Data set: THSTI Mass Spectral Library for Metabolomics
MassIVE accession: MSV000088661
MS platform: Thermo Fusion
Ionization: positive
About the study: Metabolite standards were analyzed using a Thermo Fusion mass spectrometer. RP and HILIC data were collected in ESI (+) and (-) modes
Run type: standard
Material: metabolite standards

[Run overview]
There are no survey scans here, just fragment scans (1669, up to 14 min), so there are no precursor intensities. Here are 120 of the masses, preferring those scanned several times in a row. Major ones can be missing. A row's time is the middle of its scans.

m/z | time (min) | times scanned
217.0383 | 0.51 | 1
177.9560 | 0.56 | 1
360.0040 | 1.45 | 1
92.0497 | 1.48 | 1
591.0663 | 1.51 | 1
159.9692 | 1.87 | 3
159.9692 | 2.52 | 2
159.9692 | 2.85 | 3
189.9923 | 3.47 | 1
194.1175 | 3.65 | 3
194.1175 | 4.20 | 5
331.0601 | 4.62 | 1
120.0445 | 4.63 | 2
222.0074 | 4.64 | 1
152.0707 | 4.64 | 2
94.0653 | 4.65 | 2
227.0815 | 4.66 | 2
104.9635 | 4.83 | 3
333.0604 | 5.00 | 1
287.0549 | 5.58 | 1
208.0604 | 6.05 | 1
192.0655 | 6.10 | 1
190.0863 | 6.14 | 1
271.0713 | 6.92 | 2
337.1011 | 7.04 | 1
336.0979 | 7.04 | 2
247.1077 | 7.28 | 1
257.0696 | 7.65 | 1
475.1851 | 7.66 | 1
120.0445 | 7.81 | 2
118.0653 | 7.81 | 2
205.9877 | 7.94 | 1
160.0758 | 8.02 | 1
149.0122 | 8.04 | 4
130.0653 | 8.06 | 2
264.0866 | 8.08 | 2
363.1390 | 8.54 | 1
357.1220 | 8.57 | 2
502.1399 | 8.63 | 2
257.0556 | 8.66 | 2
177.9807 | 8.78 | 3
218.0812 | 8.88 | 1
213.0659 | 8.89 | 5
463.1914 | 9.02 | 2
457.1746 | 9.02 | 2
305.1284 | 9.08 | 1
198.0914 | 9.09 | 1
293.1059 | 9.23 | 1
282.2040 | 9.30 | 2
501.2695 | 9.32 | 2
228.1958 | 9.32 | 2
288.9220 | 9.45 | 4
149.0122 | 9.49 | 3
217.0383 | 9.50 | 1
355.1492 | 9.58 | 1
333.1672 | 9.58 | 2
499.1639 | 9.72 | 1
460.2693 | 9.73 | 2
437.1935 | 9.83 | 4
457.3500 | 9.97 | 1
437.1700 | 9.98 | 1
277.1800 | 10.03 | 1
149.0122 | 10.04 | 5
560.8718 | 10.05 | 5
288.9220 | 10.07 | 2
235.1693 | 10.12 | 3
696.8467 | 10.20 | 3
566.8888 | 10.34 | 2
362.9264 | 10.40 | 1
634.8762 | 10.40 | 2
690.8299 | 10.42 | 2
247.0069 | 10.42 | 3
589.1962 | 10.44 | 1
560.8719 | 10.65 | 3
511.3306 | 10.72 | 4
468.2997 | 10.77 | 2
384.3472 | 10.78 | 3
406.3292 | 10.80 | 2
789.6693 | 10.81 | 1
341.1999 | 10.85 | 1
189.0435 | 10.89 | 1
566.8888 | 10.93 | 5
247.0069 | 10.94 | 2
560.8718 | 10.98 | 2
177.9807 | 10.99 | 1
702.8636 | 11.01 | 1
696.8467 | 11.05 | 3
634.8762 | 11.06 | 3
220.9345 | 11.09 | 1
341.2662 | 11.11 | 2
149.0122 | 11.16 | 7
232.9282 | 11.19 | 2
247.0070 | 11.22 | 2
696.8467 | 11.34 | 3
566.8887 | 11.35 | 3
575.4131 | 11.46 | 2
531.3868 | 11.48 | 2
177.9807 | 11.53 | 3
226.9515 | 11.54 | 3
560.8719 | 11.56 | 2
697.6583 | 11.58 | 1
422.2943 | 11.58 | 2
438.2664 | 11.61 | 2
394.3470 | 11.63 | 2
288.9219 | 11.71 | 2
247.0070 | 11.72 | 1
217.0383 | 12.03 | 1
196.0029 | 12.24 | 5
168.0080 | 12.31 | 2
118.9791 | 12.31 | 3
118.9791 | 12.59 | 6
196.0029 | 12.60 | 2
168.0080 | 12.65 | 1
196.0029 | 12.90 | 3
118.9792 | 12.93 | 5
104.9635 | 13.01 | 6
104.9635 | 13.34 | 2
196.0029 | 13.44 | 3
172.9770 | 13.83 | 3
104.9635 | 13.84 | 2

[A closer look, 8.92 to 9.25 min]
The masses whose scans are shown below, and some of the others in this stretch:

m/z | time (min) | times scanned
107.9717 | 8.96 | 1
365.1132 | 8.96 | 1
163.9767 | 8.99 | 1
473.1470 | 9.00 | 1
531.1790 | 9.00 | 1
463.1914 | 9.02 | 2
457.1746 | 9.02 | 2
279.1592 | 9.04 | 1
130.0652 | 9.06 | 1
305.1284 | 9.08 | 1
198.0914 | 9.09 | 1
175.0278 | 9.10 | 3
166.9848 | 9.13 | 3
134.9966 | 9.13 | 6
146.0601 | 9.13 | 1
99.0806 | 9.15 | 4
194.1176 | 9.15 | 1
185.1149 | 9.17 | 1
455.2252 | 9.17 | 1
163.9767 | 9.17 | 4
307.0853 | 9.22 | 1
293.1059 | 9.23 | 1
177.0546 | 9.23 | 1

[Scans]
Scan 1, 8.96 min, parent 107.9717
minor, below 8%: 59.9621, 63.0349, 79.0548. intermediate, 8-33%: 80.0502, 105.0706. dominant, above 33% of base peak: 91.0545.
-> Formula: undetermined. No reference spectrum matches.

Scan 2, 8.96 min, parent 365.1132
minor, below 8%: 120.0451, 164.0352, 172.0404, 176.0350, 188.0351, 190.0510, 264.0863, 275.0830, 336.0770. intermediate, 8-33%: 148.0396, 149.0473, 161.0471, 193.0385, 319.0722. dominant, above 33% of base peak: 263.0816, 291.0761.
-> Tentative composition C20H17N2O5+.

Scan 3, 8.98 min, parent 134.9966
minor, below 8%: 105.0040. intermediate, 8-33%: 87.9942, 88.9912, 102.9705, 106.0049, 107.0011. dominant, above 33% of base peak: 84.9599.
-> Likely calcium adduct ion: CaC2H7O4+.

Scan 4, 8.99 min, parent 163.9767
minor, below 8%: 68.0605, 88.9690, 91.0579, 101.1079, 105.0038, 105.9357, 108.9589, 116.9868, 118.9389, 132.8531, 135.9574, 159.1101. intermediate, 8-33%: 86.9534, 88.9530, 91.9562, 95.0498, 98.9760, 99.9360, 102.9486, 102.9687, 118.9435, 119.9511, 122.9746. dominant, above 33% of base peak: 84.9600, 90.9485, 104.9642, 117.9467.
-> Likely inorganic or metal-containing ion.

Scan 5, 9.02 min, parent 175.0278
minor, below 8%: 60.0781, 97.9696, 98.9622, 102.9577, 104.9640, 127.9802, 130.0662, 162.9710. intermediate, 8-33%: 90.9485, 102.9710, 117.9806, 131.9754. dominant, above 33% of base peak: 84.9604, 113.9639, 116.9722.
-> Likely inorganic or metal-containing ion.

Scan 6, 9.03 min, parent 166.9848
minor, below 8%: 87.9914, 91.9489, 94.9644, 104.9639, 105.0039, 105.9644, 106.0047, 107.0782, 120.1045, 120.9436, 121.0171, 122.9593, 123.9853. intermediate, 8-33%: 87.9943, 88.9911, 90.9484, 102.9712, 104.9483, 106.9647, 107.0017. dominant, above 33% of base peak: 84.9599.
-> Likely inorganic or metal-containing ion.

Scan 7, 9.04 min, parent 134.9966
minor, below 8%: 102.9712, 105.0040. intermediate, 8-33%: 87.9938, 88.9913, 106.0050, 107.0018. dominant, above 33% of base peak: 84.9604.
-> Likely calcium adduct ion: CaC2H7O4+.

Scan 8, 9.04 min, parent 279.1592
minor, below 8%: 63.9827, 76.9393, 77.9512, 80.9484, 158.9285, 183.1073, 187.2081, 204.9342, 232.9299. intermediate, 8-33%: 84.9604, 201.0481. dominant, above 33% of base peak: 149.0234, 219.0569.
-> Tentative composition C16H23O4+. The call may need more than this one scan.
Annotated peaks:
149.0234: C8H5O3+

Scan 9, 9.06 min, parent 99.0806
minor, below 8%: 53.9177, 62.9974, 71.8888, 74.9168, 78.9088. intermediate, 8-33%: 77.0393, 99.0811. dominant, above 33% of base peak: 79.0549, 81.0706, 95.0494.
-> Ion C6H11O+, likely [M+H]+ of C6H10O; structure open.

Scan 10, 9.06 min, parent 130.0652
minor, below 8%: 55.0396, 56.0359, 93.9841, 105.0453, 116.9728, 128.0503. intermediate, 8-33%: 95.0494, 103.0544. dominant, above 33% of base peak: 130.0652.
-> Composition C9H8N+; not identified further.
Annotated peaks:
103.0544: C8H7+ loss of HCN
130.0652: C9H8N+ (precursor)

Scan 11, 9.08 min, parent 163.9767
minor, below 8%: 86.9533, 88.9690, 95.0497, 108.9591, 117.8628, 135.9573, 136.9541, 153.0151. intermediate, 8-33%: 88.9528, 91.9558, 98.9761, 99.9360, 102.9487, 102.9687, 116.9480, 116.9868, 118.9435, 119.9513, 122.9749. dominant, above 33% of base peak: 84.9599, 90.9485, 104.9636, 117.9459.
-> Likely inorganic or metal-containing ion.

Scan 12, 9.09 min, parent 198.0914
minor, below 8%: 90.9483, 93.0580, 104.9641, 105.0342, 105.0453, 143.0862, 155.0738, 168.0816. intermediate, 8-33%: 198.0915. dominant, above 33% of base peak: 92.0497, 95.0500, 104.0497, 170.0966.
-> [M+H]+ of C13H11NO; best candidate, uncertain: N,N-diphenylformamide, O=CN(c1ccccc1)c1ccccc1.
Annotated peaks:
92.0497: C6H6N+
95.0500: C6H7O+
104.0497: C7H6N+ loss of C6H6O
105.0342: C7H5O+ loss of C6H7N
170.0966: C12H12N+ loss of CO
198.0915: C13H12NO+ (precursor)
Possible structures for C13H11NO [M+H]+ (probability):
N,N-diphenylformamide, O=CN(c1ccccc1)c1ccccc1 69%
other 31%

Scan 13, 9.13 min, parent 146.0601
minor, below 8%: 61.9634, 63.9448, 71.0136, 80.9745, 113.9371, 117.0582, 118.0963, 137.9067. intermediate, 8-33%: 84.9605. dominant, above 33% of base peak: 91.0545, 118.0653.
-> Composition C9H8NO+; not identified further. A better scan would help confirm this.
Annotated peaks:
91.0545: C7H7+ loss of C2HNO
118.0653: C8H8N+ loss of CO

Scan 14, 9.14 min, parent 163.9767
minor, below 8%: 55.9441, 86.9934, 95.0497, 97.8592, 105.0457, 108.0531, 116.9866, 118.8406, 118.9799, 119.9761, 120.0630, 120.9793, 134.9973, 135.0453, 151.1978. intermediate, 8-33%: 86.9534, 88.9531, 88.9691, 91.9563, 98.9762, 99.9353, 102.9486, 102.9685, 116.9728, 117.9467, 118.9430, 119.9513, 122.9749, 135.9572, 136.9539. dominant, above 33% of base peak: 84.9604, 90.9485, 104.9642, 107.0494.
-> Likely inorganic or metal-containing ion.

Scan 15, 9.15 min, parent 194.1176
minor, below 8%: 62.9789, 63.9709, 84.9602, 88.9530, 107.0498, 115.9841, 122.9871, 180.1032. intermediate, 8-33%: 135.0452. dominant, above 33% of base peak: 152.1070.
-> Ion C11H16NO2+, likely [M+H]+ of C11H15NO2; structure open. A better scan would help confirm this.
Annotated peaks:
107.0498: C7H7O+ loss of C4H9NO
135.0452: C8H7O2+ loss of C3H9N
152.1070: C9H14NO+ loss of C2H2O
180.1032: C10H14NO2+ loss of CH2

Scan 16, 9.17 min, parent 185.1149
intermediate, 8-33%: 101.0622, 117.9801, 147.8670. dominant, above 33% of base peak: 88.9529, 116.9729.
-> Likely inorganic or metal-containing ion. A better scan would help confirm this.

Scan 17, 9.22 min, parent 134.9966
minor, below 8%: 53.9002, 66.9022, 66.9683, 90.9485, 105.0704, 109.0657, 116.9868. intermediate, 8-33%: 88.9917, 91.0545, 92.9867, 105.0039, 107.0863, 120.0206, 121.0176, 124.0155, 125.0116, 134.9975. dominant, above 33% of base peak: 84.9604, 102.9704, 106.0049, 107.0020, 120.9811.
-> Likely calcium adduct ion: CaC2H7O4+.

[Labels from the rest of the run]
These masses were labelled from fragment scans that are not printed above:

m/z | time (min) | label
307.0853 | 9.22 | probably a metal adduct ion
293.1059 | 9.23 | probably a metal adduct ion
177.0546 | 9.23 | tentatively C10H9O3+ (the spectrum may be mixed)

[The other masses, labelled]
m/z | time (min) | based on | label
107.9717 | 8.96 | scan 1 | no label
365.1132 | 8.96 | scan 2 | tentatively C20H17N2O5+
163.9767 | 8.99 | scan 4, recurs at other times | probably an inorganic or metal-containing ion (perhaps background, or a peak's tail)
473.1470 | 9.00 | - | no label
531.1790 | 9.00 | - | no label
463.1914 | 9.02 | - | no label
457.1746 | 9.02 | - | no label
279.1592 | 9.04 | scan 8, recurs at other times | tentatively C16H23O4+ (perhaps background, or a peak's tail)
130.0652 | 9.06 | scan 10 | C9H8N+
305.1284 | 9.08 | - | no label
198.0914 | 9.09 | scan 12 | tentatively N,N-diphenylformamide, C13H11NO [M+H]+
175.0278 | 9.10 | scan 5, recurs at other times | probably an inorganic or metal-containing ion (perhaps background, or a peak's tail)
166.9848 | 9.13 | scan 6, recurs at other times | probably an inorganic or metal-containing ion (perhaps background, or a peak's tail)
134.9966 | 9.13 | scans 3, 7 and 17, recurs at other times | probably a calcium adduct ion (perhaps background, or a peak's tail)
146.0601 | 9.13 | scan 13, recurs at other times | probably C9H8NO+ (perhaps background, or a peak's tail)
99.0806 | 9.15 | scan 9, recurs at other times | probably C6H10O [M+H]+ (perhaps background, or a peak's tail)
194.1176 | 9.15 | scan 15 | probably C11H15NO2 [M+H]+
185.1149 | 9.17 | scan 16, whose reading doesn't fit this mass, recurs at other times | no label (perhaps background, or a peak's tail)
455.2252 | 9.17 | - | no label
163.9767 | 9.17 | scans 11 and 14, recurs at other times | probably an inorganic or metal-containing ion (perhaps background, or a peak's tail)